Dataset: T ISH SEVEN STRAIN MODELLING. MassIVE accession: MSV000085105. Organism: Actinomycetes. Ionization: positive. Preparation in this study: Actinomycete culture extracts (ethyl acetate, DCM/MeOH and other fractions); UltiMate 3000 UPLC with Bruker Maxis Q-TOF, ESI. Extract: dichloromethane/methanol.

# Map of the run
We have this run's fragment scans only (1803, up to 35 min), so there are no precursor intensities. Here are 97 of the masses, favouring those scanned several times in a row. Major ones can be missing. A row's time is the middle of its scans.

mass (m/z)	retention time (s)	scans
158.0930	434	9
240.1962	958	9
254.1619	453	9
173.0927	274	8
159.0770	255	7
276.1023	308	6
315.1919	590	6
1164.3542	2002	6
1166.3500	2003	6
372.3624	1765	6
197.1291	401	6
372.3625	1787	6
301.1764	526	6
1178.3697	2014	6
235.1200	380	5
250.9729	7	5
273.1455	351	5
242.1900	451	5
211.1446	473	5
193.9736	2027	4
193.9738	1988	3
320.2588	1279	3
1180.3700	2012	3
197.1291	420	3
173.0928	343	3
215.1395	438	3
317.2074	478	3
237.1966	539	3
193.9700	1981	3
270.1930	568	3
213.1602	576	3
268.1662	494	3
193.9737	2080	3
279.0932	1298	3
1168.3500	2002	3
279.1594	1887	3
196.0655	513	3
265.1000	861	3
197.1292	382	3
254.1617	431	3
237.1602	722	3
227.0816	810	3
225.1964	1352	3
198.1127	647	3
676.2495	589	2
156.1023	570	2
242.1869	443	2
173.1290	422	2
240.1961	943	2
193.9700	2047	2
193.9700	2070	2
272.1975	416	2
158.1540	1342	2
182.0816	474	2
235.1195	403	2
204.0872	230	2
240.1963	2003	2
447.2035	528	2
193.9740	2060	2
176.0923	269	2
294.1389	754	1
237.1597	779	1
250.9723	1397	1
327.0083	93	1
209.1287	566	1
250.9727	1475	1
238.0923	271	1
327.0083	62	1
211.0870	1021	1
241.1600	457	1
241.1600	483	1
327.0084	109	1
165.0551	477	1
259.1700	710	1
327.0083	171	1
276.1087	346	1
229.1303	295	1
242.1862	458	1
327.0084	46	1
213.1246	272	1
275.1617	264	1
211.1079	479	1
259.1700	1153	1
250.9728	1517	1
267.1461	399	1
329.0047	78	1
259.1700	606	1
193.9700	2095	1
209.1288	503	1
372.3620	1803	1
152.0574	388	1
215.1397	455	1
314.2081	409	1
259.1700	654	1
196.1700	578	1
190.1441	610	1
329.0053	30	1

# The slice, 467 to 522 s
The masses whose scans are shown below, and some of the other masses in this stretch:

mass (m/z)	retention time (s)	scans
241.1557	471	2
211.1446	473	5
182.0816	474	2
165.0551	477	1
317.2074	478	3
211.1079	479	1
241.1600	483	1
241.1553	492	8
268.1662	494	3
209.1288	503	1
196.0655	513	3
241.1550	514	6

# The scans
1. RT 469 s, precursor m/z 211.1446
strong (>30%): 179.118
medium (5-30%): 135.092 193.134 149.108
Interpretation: Ion formula probably C11H19N2O2+.
Fragment ions: m/z 193.134 C11H17N2O+; m/z 179.118 C10H15N2O+; m/z 149.108 C9H13N2+; m/z 135.092 C8H11N2+

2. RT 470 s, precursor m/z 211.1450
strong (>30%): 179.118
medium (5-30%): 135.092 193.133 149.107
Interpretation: Ion formula probably C11H19N2O2+.
Fragment ions: m/z 193.133 C11H17N2O+; m/z 179.118 C10H15N2O+; m/z 149.107 C9H13N2+; m/z 135.092 C8H11N2+

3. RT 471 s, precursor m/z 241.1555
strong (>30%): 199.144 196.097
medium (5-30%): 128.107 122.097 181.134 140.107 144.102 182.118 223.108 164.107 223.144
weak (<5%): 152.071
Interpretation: Ion formula probably C12H21N2O3+.
Fragment ions: m/z 223.144 C12H19N2O2+; m/z 199.144 C10H19N2O2+; m/z 196.097 C10H14NO3+; m/z 181.134 C10H17N2O+; m/z 164.107 C10H14NO+; m/z 152.071 C8H10NO2+; m/z 144.102 C7H14NO2+; m/z 128.107 C7H14NO+; m/z 122.097 C8H12N+

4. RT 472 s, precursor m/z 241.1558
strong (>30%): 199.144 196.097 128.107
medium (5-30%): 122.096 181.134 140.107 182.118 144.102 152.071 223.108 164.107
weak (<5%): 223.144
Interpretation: Ion formula probably C12H21N2O3+.
Fragment ions: m/z 223.144 C12H19N2O2+; m/z 199.144 C10H19N2O2+; m/z 196.097 C10H14NO3+; m/z 181.134 C10H17N2O+; m/z 164.107 C10H14NO+; m/z 152.071 C8H10NO2+; m/z 144.102 C7H14NO2+; m/z 128.107 C7H14NO+; m/z 122.096 C8H12N+

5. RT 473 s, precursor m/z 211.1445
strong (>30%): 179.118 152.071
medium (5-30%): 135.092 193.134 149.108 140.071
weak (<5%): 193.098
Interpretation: Ion formula probably C11H19N2O2+.
Fragment ions: m/z 193.134 C11H17N2O+; m/z 179.118 C10H15N2O+; m/z 152.071 C8H10NO2+; m/z 149.108 C9H13N2+; m/z 140.071 C7H10NO2+; m/z 135.092 C8H11N2+

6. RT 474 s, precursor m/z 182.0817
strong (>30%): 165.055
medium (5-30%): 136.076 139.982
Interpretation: [M+H]+ of C9H11NO3; best candidate, uncertain: Tyrosine, NC(Cc1ccc(O)cc1)C(=O)O.
Candidates for C9H11NO3 [M+H]+, with the chance of each: Tyrosine, NC(Cc1ccc(O)cc1)C(=O)O: 52%; 2-[(2-hydroxyphenyl)methylamino]acetic acid, O=C(O)CNCc1ccccc1O: 3%; none of these: 45%
Fragment ions: m/z 165.055 C9H9O3+; m/z 136.076 C8H10NO+

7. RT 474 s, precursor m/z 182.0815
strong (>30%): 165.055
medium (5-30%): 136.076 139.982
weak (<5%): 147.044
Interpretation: [M+H]+ of C9H11NO3; best candidate, uncertain: Tyrosine, NC(Cc1ccc(O)cc1)C(=O)O.
Candidates for C9H11NO3 [M+H]+, with the chance of each: Tyrosine, NC(Cc1ccc(O)cc1)C(=O)O: 52%; 2-[(2-hydroxyphenyl)methylamino]acetic acid, O=C(O)CNCc1ccccc1O: 5%; none of these: 43%
Fragment ions: m/z 165.055 C9H9O3+; m/z 147.044 C9H7O2+; m/z 136.076 C8H10NO+

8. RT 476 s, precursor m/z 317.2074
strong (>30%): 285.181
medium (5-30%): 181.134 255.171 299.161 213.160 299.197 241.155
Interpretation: Likely formula C15H28N2O5 ([M+H]+, ion C15H29N2O5+).
Fragment ions: m/z 299.197 C15H27N2O4+; m/z 285.181 C14H25N2O4+; m/z 255.171 C13H23N2O3+; m/z 241.155 C12H21N2O3+; m/z 213.160 C11H21N2O2+; m/z 181.134 C10H17N2O+

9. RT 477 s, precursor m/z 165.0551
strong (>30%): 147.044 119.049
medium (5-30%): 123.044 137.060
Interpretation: Appears at about the same time as scan 6, and together they fit one molecule, C9H11NO3, as [M+H]+ there and [M+H-NH3]+ here. So this ion is probably C9H9O3+.
Fragment ions: m/z 147.044 C9H7O2+; m/z 137.060 C8H9O2+; m/z 123.044 C7H7O2+; m/z 119.049 C8H7O+

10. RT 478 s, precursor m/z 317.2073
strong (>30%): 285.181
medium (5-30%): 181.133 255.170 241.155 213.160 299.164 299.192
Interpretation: Likely formula C15H28N2O5 ([M+H]+, ion C15H29N2O5+).
Fragment ions: m/z 285.181 C14H25N2O4+; m/z 255.170 C13H23N2O3+; m/z 241.155 C12H21N2O3+; m/z 213.160 C11H21N2O2+; m/z 181.133 C10H17N2O+

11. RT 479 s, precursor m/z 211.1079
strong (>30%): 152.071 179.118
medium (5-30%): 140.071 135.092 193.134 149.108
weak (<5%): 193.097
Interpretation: Ion formula probably C10H15N2O3+.
Candidates for C10H14N2O3 [M+H]+, with the chance of each: CC(=O)NCc1c(CO)cnc(C)c1O: 53%; none of these: 47%
Fragment ions: m/z 193.097 C10H13N2O2+; m/z 152.071 C8H10NO2+; m/z 149.108 C9H13N2+; m/z 140.071 C7H10NO2+; m/z 135.092 C8H11N2+

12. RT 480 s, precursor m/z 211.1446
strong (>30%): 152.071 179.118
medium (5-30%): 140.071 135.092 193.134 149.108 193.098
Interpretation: Ion formula probably C11H19N2O2+.
Fragment ions: m/z 193.134 C11H17N2O+; m/z 179.118 C10H15N2O+; m/z 152.071 C8H10NO2+; m/z 149.108 C9H13N2+; m/z 140.071 C7H10NO2+; m/z 135.092 C8H11N2+

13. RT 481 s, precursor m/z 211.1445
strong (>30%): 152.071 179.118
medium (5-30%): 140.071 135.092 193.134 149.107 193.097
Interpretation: Ion formula probably C11H19N2O2+.
Fragment ions: m/z 193.134 C11H17N2O+; m/z 179.118 C10H15N2O+; m/z 152.071 C8H10NO2+; m/z 149.107 C9H13N2+; m/z 140.071 C7H10NO2+; m/z 135.092 C8H11N2+

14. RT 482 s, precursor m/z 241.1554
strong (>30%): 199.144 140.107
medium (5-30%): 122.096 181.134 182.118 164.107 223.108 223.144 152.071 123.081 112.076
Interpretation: Likely formula C12H20N2O3 ([M+H]+, ion C12H21N2O3+).
Fragment ions: m/z 223.144 C12H19N2O2+; m/z 199.144 C10H19N2O2+; m/z 181.134 C10H17N2O+; m/z 164.107 C10H14NO+; m/z 152.071 C8H10NO2+; m/z 123.081 C8H11O+; m/z 122.096 C8H12N+; m/z 112.076 C6H10NO+

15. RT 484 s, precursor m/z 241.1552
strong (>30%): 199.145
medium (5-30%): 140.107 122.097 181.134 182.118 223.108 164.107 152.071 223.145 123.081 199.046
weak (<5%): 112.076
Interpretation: Likely formula C12H20N2O3 ([M+H]+, ion C12H21N2O3+).
Fragment ions: m/z 223.145 C12H19N2O2+; m/z 199.145 C10H19N2O2+; m/z 181.134 C10H17N2O+; m/z 164.107 C10H14NO+; m/z 152.071 C8H10NO2+; m/z 123.081 C8H11O+; m/z 122.097 C8H12N+; m/z 112.076 C6H10NO+

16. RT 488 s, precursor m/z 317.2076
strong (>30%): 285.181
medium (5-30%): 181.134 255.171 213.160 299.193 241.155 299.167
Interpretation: Likely formula C15H28N2O5 ([M+H]+, ion C15H29N2O5+).
Fragment ions: m/z 299.193 C15H27N2O4+; m/z 285.181 C14H25N2O4+; m/z 255.171 C13H23N2O3+; m/z 241.155 C12H21N2O3+; m/z 213.160 C11H21N2O2+; m/z 181.134 C10H17N2O+

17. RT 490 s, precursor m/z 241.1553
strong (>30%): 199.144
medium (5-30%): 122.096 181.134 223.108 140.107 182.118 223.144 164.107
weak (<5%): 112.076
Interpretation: Likely formula C12H20N2O3 ([M+H]+, ion C12H21N2O3+).
Fragment ions: m/z 223.144 C12H19N2O2+; m/z 199.144 C10H19N2O2+; m/z 181.134 C10H17N2O+; m/z 164.107 C10H14NO+; m/z 122.096 C8H12N+; m/z 112.076 C6H10NO+

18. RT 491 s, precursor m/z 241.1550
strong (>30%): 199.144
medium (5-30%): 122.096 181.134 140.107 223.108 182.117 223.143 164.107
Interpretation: Likely formula C12H20N2O3 ([M+H]+, ion C12H21N2O3+).
Fragment ions: m/z 223.143 C12H19N2O2+; m/z 199.144 C10H19N2O2+; m/z 181.134 C10H17N2O+; m/z 164.107 C10H14NO+; m/z 122.096 C8H12N+

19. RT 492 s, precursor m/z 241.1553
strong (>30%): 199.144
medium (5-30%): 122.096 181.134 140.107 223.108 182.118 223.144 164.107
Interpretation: Likely formula C12H20N2O3 ([M+H]+, ion C12H21N2O3+).
Fragment ions: m/z 223.144 C12H19N2O2+; m/z 199.144 C10H19N2O2+; m/z 181.134 C10H17N2O+; m/z 164.107 C10H14NO+; m/z 122.096 C8H12N+

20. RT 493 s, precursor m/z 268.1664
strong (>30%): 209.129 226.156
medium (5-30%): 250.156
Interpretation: Likely formula C13H21N3O3 ([M+H]+, ion C13H22N3O3+). Likely class: Carboxylic acids and derivatives.
Candidates for C13H21N3O3 [M+H]+, with the chance of each: CC(=O)NCCCCC1NC(=O)C2CCCN2C1=O (in silico): 21%; none of these: 79%
Fragment ions: m/z 250.156 C13H20N3O2+; m/z 209.129 C11H17N2O2+

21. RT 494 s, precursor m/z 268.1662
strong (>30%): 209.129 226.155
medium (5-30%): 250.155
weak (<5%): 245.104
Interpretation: Likely formula C13H21N3O3 ([M+H]+, ion C13H22N3O3+). Likely class: Carboxylic acids and derivatives.
Candidates for C13H21N3O3 [M+H]+, with the chance of each: CC(=O)NCCCCC1NC(=O)C2CCCN2C1=O (in silico): 21%; none of these: 79%
Fragment ions: m/z 250.155 C13H20N3O2+; m/z 226.155 C11H20N3O2+; m/z 209.129 C11H17N2O2+

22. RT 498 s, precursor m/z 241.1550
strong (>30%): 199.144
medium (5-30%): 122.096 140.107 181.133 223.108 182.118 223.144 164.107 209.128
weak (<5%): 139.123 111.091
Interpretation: Likely formula C12H20N2O3 ([M+H]+, ion C12H21N2O3+).
Fragment ions: m/z 223.144 C12H19N2O2+; m/z 209.128 C11H17N2O2+; m/z 199.144 C10H19N2O2+; m/z 181.133 C10H17N2O+; m/z 164.107 C10H14NO+; m/z 139.123 C8H15N2+; m/z 122.096 C8H12N+; m/z 111.091 C6H11N2+

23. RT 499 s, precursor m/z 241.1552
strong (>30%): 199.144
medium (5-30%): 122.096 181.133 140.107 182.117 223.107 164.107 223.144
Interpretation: Likely formula C12H20N2O3 ([M+H]+, ion C12H21N2O3+).
Fragment ions: m/z 223.144 C12H19N2O2+; m/z 199.144 C10H19N2O2+; m/z 181.133 C10H17N2O+; m/z 164.107 C10H14NO+; m/z 122.096 C8H12N+

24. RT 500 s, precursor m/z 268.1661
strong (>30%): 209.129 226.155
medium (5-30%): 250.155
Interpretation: Likely formula C13H21N3O3 ([M+H]+, ion C13H22N3O3+). Likely class: Carboxylic acids and derivatives.
Candidates for C13H21N3O3 [M+H]+, with the chance of each: CC(=O)NCCCCC1NC(=O)C2CCCN2C1=O (in silico): 21%; none of these: 79%
Fragment ions: m/z 250.155 C13H20N3O2+; m/z 226.155 C11H20N3O2+; m/z 209.129 C11H17N2O2+

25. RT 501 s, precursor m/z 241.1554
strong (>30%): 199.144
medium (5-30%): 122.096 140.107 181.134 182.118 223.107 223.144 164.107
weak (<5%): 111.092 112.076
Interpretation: Likely formula C12H20N2O3 ([M+H]+, ion C12H21N2O3+).
Fragment ions: m/z 223.144 C12H19N2O2+; m/z 199.144 C10H19N2O2+; m/z 181.134 C10H17N2O+; m/z 164.107 C10H14NO+; m/z 122.096 C8H12N+; m/z 112.076 C6H10NO+; m/z 111.092 C6H11N2+

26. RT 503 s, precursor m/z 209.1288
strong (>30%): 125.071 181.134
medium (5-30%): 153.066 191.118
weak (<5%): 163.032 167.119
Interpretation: The ion is C11H17N2O2+.
Fragment ions: m/z 191.118 C11H15N2O+; m/z 181.134 C10H17N2O+; m/z 167.119 C9H15N2O+; m/z 153.066 C7H9N2O2+; m/z 125.071 C6H9N2O+

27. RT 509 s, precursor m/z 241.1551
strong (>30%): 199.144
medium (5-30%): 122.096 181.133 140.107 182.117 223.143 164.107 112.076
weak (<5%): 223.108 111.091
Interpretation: Likely formula C12H20N2O3 ([M+H]+, ion C12H21N2O3+).
Fragment ions: m/z 223.143 C12H19N2O2+; m/z 199.144 C10H19N2O2+; m/z 181.133 C10H17N2O+; m/z 164.107 C10H14NO+; m/z 122.096 C8H12N+; m/z 112.076 C6H10NO+; m/z 111.091 C6H11N2+

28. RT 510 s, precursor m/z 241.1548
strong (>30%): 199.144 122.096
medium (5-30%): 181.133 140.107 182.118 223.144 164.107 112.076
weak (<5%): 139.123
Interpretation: Likely formula C12H20N2O3 ([M+H]+, ion C12H21N2O3+).
Fragment ions: m/z 223.144 C12H19N2O2+; m/z 199.144 C10H19N2O2+; m/z 181.133 C10H17N2O+; m/z 164.107 C10H14NO+; m/z 139.123 C8H15N2+; m/z 122.096 C8H12N+; m/z 112.076 C6H10NO+

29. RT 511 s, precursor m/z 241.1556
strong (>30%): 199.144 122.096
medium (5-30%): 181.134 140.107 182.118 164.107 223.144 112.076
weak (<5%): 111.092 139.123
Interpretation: Likely formula C12H20N2O3 ([M+H]+, ion C12H21N2O3+).
Fragment ions: m/z 223.144 C12H19N2O2+; m/z 199.144 C10H19N2O2+; m/z 181.134 C10H17N2O+; m/z 164.107 C10H14NO+; m/z 139.123 C8H15N2+; m/z 122.096 C8H12N+; m/z 112.076 C6H10NO+; m/z 111.092 C6H11N2+

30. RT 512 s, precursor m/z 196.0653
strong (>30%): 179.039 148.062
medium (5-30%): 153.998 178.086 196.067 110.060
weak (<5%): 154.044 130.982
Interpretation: Likely formula C7H9N5S ([M+H]+, ion C7H10N5S+).
Fragment ions: m/z 196.067 C7H10N5S+ precursor; m/z 179.039 C7H7N4S+; m/z 154.044 C6H8N3S+; m/z 148.062 C6H6N5+

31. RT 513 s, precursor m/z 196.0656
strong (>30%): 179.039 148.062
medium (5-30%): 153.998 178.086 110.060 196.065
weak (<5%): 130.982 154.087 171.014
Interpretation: Likely formula C7H9N5S ([M+H]+, ion C7H10N5S+).
Fragment ions: m/z 196.065 C7H10N5S+ precursor; m/z 179.039 C7H7N4S+; m/z 148.062 C6H6N5+

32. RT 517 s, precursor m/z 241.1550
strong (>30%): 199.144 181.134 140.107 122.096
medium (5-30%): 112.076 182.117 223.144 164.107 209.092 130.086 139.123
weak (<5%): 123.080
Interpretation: Likely formula C12H20N2O3 ([M+H]+, ion C12H21N2O3+).
Fragment ions: m/z 223.144 C12H19N2O2+; m/z 199.144 C10H19N2O2+; m/z 181.134 C10H17N2O+; m/z 164.107 C10H14NO+; m/z 139.123 C8H15N2+; m/z 130.086 C6H12NO2+; m/z 123.080 C8H11O+; m/z 122.096 C8H12N+; m/z 112.076 C6H10NO+

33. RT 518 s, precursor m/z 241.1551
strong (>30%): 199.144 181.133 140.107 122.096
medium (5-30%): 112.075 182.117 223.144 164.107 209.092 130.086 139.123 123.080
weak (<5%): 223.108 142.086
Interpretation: Likely formula C12H20N2O3 ([M+H]+, ion C12H21N2O3+).
Fragment ions: m/z 223.144 C12H19N2O2+; m/z 199.144 C10H19N2O2+; m/z 181.133 C10H17N2O+; m/z 164.107 C10H14NO+; m/z 142.086 C7H12NO2+; m/z 139.123 C8H15N2+; m/z 130.086 C6H12NO2+; m/z 123.080 C8H11O+; m/z 122.096 C8H12N+; m/z 112.075 C6H10NO+

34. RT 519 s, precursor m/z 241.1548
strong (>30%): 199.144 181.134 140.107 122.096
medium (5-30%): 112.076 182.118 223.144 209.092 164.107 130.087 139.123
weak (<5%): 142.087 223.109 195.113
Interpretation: Likely formula C12H20N2O3 ([M+H]+, ion C12H21N2O3+).
Fragment ions: m/z 223.144 C12H19N2O2+; m/z 199.144 C10H19N2O2+; m/z 195.113 C10H15N2O2+; m/z 181.134 C10H17N2O+; m/z 164.107 C10H14NO+; m/z 142.087 C7H12NO2+; m/z 139.123 C8H15N2+; m/z 130.087 C6H12NO2+; m/z 122.096 C8H12N+; m/z 112.076 C6H10NO+

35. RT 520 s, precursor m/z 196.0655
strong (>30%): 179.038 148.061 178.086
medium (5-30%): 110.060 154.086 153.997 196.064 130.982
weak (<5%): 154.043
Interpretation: Likely formula C7H9N5S ([M+H]+, ion C7H10N5S+).
Fragment ions: m/z 196.064 C7H10N5S+ precursor; m/z 179.038 C7H7N4S+; m/z 154.043 C6H8N3S+; m/z 148.061 C6H6N5+

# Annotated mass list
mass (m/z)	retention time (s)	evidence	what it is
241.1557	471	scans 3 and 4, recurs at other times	tentatively C12H21N2O3+ (perhaps background, or a peak's tail)
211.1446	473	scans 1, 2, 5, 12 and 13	tentatively C11H19N2O2+
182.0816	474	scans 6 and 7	tentatively Tyrosine, C9H11NO3 [M+H]+
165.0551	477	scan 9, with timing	probably [M+H-NH3]+ of the molecule that gives 182.0816 (tentatively Tyrosine)
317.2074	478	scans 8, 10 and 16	probably C15H28N2O5 [M+H]+
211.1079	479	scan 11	tentatively C10H15N2O3+
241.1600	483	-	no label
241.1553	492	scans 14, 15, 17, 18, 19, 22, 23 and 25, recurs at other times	probably C12H20N2O3 [M+H]+ (perhaps background, or a peak's tail)
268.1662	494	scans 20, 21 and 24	probably C13H21N3O3 [M+H]+
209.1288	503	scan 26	C11H17N2O2+
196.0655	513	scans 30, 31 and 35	probably C7H9N5S [M+H]+
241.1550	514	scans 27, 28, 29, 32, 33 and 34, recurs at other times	probably C12H20N2O3 [M+H]+ (perhaps background, or a peak's tail)

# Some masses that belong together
- At 474 s, 2 masses probably come from one molecule, tentatively Tyrosine (C9H11NO3): 182.0816 [M+H]+ and 165.0551 [M+H-NH3]+.